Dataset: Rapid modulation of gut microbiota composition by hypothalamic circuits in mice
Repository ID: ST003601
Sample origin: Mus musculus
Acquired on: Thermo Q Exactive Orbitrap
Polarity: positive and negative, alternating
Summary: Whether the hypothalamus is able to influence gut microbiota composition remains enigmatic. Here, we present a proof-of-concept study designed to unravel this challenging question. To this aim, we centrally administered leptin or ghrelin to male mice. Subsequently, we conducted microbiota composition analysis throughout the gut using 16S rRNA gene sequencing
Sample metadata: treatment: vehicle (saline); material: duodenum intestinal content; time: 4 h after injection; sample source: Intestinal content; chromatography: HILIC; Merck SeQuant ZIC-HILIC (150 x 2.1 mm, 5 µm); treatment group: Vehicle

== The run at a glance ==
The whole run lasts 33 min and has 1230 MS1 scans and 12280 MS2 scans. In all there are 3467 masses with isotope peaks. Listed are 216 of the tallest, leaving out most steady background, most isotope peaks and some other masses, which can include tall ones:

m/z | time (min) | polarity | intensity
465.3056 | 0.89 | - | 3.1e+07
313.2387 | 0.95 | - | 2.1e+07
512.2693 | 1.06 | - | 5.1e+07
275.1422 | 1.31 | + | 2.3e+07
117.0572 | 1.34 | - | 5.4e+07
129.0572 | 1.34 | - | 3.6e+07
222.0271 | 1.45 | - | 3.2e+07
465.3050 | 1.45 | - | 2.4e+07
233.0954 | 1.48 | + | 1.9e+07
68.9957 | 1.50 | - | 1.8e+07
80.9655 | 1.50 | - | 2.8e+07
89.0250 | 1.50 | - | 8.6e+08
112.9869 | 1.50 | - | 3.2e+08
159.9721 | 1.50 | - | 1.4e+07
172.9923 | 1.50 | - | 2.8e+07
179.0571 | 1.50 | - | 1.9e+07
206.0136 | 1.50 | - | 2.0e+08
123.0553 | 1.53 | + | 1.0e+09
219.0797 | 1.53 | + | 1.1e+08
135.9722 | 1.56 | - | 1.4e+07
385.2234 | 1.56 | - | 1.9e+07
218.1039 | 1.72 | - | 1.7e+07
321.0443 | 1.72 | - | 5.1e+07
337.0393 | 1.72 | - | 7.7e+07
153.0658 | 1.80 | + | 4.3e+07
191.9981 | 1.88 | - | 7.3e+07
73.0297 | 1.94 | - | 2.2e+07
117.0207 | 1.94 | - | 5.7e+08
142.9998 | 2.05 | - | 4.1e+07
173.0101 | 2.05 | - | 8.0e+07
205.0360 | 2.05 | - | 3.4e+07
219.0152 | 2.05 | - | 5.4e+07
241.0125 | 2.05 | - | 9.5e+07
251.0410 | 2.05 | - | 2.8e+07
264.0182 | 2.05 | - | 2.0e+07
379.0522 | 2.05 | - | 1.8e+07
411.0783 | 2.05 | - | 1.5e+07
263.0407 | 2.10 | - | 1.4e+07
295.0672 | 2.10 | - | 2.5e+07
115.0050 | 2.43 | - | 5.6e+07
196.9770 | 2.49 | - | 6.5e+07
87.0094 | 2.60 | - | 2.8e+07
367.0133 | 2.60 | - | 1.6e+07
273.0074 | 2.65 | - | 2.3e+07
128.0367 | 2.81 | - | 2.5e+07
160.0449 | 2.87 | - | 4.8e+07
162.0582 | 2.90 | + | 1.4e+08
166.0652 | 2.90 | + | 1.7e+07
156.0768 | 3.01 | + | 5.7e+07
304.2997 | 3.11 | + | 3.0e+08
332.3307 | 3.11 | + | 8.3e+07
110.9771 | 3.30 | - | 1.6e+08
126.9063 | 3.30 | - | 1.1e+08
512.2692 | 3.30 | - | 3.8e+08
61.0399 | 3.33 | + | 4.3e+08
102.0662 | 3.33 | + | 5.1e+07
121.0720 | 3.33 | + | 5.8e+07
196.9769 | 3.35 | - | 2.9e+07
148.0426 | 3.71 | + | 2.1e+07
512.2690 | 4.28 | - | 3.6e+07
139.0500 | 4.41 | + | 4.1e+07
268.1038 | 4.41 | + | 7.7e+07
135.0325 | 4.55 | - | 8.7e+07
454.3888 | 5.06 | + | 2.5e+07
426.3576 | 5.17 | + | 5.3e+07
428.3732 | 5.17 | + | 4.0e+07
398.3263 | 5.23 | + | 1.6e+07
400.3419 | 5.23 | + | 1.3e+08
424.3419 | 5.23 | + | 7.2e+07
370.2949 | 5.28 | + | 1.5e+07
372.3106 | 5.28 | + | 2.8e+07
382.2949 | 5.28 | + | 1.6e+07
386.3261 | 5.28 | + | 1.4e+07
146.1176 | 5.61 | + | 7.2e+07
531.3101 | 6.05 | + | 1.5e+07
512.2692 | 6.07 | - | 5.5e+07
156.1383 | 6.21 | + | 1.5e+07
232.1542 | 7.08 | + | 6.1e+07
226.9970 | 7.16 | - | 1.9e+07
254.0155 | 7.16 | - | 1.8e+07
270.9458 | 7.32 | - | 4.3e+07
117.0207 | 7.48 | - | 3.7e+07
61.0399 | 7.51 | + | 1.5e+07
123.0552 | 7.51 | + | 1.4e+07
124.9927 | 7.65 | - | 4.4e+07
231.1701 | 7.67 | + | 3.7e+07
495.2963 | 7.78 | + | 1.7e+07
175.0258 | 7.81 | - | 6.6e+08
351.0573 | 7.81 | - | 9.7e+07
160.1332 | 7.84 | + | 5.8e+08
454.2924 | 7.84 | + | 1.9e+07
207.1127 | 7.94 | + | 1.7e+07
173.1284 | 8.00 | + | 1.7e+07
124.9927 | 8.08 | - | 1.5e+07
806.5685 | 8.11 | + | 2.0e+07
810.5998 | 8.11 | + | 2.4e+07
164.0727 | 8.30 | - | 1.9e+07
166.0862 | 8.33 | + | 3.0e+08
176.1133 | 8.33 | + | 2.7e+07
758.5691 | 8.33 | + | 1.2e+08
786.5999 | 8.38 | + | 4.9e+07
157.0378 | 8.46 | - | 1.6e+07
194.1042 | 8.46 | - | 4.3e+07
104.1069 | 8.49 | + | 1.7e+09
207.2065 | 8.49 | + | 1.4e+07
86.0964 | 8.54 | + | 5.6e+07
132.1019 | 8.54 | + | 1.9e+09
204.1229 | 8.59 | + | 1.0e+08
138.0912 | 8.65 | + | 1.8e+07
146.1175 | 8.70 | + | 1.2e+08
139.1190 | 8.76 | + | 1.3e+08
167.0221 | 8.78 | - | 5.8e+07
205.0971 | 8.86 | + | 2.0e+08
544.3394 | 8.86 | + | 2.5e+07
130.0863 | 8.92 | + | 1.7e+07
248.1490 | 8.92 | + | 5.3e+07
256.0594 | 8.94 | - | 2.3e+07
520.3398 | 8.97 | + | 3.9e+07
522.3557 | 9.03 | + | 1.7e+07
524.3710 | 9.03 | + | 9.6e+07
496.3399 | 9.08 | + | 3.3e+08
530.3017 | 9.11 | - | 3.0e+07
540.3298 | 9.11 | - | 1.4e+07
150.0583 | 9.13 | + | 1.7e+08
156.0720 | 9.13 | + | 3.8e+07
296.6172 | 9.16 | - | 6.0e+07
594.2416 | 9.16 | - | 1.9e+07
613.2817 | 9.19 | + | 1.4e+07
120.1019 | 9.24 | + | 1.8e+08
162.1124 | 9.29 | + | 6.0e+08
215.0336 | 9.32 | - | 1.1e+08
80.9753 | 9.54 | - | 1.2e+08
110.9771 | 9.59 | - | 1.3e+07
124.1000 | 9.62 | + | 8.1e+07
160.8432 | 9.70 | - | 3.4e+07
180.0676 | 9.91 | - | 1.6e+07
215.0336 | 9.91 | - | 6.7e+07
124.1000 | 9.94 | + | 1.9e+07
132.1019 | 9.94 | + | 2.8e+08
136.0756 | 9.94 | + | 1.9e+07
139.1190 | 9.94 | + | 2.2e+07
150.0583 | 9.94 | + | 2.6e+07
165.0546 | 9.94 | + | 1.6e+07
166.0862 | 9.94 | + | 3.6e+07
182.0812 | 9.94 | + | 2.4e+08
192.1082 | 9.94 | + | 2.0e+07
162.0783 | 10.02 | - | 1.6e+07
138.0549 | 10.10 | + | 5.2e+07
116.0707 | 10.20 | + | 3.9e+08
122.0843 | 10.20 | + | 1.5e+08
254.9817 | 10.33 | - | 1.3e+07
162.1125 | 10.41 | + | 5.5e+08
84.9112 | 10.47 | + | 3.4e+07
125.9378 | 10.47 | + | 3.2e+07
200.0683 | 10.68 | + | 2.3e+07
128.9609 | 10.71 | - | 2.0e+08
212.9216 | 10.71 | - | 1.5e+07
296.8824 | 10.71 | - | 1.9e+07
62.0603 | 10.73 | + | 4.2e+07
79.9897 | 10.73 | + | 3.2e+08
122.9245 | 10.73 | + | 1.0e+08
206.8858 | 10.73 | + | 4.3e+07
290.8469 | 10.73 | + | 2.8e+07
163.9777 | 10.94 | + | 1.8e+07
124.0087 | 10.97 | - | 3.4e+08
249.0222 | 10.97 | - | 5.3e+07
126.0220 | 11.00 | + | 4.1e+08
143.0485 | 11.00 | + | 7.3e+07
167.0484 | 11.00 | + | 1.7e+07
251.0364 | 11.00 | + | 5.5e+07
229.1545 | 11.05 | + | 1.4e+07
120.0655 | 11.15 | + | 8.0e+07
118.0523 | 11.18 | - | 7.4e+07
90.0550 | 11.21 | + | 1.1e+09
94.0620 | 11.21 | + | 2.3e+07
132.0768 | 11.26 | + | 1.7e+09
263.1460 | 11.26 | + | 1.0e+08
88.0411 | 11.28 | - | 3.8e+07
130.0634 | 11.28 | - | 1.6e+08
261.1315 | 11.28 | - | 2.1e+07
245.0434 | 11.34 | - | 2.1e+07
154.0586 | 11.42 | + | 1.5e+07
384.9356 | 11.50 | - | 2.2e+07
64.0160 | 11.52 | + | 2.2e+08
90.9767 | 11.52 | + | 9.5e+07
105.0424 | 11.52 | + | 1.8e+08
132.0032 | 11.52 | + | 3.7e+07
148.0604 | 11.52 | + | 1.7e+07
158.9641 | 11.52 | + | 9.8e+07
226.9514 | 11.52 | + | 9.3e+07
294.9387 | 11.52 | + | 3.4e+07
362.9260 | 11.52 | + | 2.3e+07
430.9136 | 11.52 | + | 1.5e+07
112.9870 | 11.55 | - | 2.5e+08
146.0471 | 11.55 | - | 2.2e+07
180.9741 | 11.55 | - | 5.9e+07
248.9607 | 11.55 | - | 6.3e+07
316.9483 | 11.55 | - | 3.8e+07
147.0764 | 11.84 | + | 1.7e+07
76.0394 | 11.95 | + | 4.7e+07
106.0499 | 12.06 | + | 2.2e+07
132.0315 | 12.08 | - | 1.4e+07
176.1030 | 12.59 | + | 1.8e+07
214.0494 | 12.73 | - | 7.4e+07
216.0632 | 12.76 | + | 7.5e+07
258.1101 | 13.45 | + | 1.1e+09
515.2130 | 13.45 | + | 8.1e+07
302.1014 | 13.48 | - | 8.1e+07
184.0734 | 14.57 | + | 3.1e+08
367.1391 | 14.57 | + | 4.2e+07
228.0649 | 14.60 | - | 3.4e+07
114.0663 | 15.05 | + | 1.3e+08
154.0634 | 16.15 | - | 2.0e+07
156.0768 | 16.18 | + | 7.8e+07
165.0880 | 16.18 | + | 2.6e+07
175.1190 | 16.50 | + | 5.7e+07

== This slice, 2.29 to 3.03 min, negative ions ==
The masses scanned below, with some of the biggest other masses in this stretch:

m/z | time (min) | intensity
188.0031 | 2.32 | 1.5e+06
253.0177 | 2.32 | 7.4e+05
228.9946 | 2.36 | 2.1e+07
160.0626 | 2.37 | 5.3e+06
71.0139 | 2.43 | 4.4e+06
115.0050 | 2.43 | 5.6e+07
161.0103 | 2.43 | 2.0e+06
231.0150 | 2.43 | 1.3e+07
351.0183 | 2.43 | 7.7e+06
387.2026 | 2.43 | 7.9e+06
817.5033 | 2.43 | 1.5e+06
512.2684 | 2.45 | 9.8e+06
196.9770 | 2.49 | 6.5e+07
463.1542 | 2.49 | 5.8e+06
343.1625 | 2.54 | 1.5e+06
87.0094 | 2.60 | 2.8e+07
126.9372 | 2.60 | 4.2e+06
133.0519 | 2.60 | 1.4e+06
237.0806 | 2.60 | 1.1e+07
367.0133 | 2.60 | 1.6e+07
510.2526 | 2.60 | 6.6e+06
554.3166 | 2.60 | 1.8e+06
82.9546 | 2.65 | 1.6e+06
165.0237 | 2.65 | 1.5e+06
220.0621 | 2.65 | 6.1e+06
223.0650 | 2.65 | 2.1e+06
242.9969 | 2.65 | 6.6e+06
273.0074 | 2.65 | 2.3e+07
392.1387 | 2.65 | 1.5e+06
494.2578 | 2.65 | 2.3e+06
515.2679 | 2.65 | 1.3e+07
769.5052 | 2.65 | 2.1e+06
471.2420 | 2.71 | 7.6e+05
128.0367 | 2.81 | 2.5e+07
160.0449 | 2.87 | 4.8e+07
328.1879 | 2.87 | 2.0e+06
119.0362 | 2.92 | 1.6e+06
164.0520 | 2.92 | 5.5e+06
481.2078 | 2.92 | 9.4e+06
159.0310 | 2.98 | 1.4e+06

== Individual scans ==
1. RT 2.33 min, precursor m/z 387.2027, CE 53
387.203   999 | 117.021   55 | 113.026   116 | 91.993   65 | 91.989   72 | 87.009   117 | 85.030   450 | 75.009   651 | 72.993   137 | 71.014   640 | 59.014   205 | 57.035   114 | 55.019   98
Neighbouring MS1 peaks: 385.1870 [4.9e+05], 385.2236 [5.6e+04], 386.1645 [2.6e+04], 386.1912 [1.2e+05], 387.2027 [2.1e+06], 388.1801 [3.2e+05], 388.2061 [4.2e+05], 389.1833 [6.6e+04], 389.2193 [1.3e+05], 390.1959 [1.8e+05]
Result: Ion C19H31O8-, likely [M-H]- of C19H32O8; structure open. (p = 0.89).
Peak formulas, by exact mass:
- 55.019 = C3H3O-
- 57.035 = C3H5O-
- 59.014 = C2H3O2-
- 71.014 = C3H3O2-
- 72.993 = C2HO3-
- 75.009 = C2H3O3-
- 85.030 = C4H5O2-
- 87.009 = C3H3O3-
- 387.203 = C19H31O8- (precursor)

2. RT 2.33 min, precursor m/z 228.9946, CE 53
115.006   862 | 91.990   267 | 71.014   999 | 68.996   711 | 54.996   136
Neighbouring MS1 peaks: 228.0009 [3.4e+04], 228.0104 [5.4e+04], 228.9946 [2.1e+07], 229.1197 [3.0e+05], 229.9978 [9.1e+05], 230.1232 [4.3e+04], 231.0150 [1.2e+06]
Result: The ion is C4H3F6O4-. This scan alone may not settle the call. (p = 0.97).
Peak formulas, by exact mass:
- 68.996 = CF3-
- 71.014 = C3H3O2-

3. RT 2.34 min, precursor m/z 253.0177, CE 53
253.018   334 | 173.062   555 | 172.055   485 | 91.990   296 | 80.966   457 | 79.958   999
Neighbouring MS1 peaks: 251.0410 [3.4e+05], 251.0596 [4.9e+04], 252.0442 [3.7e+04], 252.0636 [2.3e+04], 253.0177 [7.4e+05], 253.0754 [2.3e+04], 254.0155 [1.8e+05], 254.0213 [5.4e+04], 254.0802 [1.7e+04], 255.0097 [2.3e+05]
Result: Ion C11H9O5S-, likely [M-H]- of C11H10O5S; structure open. (p = 0.97).
Chance of each structure for C11H10O5S [M-H]-:
- Cc1cc(OS(=O)(=O)O)c2ccccc2c1O (in silico) 15%
- 1,4-dihydroxy-3-methylnaphthalene-2-sulfonic acid, Cc1c(S(=O)(=O)O)c(O)c2ccccc2c1O 6%
- menadione sulfonic acid, CC1(S(=O)(=O)O)CC(=O)c2ccccc2C1=O 4%
- (4-hydroxy-2-methylnaphthalen-1-yl) hydrogen sulfate, Cc1cc(O)c2ccccc2c1OS(=O)(=O)O (in silico) 3%
- other 72%
Peak formulas, by exact mass:
- 80.966 = HO3S-
- 253.018 = C11H9O5S- (precursor)

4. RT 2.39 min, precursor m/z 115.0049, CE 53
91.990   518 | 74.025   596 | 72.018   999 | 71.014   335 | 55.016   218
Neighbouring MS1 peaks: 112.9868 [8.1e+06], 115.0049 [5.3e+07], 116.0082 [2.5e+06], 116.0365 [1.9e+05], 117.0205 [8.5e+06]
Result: Losses from the precursor: CO2 to 71.014. By mass alone: 71.014 C3H3O2-.

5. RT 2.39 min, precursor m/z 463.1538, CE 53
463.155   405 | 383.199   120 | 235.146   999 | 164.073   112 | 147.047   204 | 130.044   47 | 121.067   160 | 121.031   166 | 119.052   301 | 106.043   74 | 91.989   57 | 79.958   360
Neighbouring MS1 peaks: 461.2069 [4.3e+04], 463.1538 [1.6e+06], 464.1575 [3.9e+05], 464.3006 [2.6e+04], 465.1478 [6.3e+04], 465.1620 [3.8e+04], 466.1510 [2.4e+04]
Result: Tentative formulas, best first: C23H28FN2O3S2- 0.37.

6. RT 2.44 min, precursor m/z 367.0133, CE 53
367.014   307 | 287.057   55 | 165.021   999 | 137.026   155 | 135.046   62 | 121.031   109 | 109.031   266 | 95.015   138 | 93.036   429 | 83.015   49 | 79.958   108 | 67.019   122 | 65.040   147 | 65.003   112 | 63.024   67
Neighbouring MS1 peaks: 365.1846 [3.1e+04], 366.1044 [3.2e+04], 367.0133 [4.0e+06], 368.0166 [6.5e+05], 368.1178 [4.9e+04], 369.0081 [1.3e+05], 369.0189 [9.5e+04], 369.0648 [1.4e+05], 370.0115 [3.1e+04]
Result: By mass alone: 67.019 C4H3O-, 65.040 C5H5-, 63.024 C5H3-.

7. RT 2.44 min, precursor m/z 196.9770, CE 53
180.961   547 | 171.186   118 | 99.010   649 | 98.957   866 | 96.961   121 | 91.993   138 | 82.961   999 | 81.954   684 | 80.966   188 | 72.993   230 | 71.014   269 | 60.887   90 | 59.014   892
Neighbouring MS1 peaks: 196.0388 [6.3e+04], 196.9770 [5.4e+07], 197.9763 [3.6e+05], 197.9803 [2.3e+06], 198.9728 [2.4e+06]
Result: By mass alone: 72.993 C2HO3-, 71.014 C3H3O2-, 59.014 C2H3O2-.

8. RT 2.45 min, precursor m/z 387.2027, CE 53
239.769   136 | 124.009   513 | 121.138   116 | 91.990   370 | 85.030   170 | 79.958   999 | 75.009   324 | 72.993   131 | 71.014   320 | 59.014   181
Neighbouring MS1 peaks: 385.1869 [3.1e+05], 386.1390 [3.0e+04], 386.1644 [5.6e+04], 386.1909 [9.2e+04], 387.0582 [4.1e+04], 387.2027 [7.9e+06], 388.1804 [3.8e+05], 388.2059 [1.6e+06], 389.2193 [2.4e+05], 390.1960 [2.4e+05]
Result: The ion is C19H31O8-. This scan alone may not settle the call. Some main peaks are unassigned, so the spectrum may be mixed.

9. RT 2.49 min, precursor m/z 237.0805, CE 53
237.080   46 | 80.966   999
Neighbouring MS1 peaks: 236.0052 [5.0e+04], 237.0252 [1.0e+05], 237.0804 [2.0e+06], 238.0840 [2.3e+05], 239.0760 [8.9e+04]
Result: Ion C9H17O5S-, likely [M-H]- of C9H18O5S; structure open. (p = 0.97).
Chance of each structure for C9H18O5S [M-H]-:
- CCCCCCOC(=O)CCS(=O)(=O)O (in silico) 12%
- other 88%
Peak formulas, by exact mass:
- 80.966 = HO3S-
- 237.080 = C9H17O5S- (precursor)

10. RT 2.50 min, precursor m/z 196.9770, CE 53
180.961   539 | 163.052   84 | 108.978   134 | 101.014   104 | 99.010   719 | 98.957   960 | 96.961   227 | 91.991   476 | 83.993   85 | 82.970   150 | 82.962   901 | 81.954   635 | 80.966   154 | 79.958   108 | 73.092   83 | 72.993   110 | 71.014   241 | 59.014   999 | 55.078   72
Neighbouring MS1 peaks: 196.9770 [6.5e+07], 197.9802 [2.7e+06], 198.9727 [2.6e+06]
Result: By mass alone: 72.993 C2HO3-, 71.014 C3H3O2-, 59.014 C2H3O2-.

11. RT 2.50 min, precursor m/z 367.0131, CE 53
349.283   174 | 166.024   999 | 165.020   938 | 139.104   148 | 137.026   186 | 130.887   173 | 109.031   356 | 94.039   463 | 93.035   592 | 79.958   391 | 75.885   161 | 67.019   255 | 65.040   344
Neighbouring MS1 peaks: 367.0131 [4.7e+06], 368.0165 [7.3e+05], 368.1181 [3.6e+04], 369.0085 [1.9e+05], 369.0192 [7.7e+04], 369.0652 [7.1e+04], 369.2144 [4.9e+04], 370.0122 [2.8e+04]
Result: By mass alone: 67.019 C4H3O-, 65.040 C5H5-.

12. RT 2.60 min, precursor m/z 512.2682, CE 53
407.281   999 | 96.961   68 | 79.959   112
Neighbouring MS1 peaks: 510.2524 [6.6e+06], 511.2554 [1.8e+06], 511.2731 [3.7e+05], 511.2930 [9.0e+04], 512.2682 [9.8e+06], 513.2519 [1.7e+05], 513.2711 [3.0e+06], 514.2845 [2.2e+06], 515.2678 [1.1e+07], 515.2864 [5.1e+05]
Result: Best ion formula, uncertain: C26H42NO7S-. (p = 0.60). Likely class: Steroids and steroid derivatives.
Chance of each structure for C26H43NO7S [M-H]-:
- CC(CCC(=O)O)C1CCC2C3C(O)CC4CC(OC(=O)NS(C)=O)CCC4(C)C3CC(O)C12C (in silico) 13%
- other 87%
Peak formulas, by exact mass:
- 96.961 = HO4S-
- 407.281 = C24H39O5-

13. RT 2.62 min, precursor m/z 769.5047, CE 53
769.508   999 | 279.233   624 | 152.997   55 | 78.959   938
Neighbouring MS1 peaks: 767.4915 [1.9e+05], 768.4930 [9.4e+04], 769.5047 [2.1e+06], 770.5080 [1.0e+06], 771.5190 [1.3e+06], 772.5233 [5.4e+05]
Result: PG 18:2_18:2, C42H75O10P, [M-H]-; phosphatidylglycerol (or its isomer BMP) by its class-specific fragments. Chain lengths come from the fragments; sn-positions and double-bond positions are open.
Peak formulas, by exact mass:
- 78.959 = O3P-
- 152.997 = C3H6O5P-
- 279.233 = C18H31O2-
- 769.508 = C42H74O10P- (precursor)

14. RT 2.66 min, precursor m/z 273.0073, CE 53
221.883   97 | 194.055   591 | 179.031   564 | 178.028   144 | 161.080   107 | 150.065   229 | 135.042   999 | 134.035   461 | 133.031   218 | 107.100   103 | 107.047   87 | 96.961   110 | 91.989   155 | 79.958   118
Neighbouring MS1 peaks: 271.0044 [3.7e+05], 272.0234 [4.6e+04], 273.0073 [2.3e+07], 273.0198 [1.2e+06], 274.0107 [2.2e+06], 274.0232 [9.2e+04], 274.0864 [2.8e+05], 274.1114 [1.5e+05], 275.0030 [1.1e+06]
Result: Best ion formula, uncertain: C10H9O7S-. Some main peaks are unassigned, so the spectrum may be mixed.

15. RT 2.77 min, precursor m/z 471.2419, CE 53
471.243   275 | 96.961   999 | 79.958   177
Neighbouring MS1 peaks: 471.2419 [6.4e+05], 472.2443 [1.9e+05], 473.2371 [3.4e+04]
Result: [M-H]- of C24H40O7S; a weak lead is CC(CCC(=O)O)C1CCC2C3CCC4CC(OS(=O)(=O)O)CCC4(C)C3CC(O)C12C or something close to it. (p = 0.58).
Chance of each structure for C24H40O7S [M-H]-:
- CC(CCC(=O)O)C1CCC2C3CCC4CC(OS(=O)(=O)O)CCC4(C)C3CC(O)C12C 26%
- other 74%
Peak formulas, by exact mass:
- 96.961 = HO4S-
- 471.243 = C24H39O7S- (precursor)

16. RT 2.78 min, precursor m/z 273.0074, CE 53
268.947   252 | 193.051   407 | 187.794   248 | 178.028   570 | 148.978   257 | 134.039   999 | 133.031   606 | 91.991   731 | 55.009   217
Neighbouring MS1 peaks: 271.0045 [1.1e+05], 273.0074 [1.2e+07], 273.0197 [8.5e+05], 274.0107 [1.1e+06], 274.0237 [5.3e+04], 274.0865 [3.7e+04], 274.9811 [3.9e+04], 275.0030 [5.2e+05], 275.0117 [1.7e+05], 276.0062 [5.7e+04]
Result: Ion C10H9O7S-, likely [M-H]- of C10H10O7S; structure open.

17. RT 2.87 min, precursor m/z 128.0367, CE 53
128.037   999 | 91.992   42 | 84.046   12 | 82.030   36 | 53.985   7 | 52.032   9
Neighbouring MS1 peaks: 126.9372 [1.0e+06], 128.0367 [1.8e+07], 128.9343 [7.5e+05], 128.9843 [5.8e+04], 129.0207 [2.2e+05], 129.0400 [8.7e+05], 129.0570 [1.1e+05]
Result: Losses from the precursor: CO2 to 84.046, CH2O2 to 82.030.

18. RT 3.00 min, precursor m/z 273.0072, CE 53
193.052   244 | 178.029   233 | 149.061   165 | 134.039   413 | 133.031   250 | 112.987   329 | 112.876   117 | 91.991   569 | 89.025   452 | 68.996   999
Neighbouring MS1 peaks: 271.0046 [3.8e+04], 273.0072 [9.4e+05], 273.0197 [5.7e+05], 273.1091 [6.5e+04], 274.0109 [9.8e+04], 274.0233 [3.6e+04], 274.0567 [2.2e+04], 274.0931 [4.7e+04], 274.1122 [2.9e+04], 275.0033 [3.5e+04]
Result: Ion C10H9O7S-, likely [M-H]- of C10H10O7S; structure open.

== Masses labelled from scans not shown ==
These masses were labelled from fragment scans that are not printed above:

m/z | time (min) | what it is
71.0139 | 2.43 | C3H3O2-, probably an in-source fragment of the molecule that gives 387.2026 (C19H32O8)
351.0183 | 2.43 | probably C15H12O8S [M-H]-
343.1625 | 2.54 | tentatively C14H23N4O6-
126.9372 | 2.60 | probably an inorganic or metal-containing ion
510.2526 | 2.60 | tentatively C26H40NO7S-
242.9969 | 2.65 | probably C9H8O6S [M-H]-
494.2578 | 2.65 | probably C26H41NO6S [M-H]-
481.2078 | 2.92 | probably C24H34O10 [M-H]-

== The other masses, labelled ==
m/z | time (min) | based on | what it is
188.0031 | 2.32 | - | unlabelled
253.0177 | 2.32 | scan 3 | probably C11H10O5S [M-H]-
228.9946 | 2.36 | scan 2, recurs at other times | probably C4H3F6O4- (perhaps background, or a peak's tail)
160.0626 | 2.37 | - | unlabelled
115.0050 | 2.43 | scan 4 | unlabelled
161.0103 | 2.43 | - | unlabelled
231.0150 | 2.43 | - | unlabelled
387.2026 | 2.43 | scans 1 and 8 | probably C19H32O8 [M-H]-
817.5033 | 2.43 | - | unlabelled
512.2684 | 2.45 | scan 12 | tentatively C26H42NO7S-
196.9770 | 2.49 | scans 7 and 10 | unlabelled
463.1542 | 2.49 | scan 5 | unlabelled
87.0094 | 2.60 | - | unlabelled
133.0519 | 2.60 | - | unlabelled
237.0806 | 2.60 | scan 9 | probably C9H18O5S [M-H]-
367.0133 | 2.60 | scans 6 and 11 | unlabelled
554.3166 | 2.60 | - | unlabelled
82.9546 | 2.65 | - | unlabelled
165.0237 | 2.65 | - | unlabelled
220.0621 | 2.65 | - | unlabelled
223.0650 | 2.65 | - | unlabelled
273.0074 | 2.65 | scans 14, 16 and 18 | probably C10H10O7S [M-H]-
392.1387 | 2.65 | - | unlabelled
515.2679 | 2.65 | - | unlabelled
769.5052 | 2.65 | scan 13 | PG 18:2_18:2 or its isomer BMP, C42H75O10P [M-H]-
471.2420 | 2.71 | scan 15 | tentatively CC(CCC(=O)O)C1CCC2C3CCC4CC(OS(=O)(=O)O)CCC4(C)C3CC(O)C12C or an isomer, C24H40O7S [M-H]-
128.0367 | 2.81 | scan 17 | unlabelled
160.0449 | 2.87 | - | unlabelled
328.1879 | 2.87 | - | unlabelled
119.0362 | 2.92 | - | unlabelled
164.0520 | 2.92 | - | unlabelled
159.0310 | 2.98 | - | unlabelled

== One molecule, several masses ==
- At 2.43 min, 2 masses probably come from one molecule, C19H32O8: 387.2026 [M-H]- and 71.0139 fragment.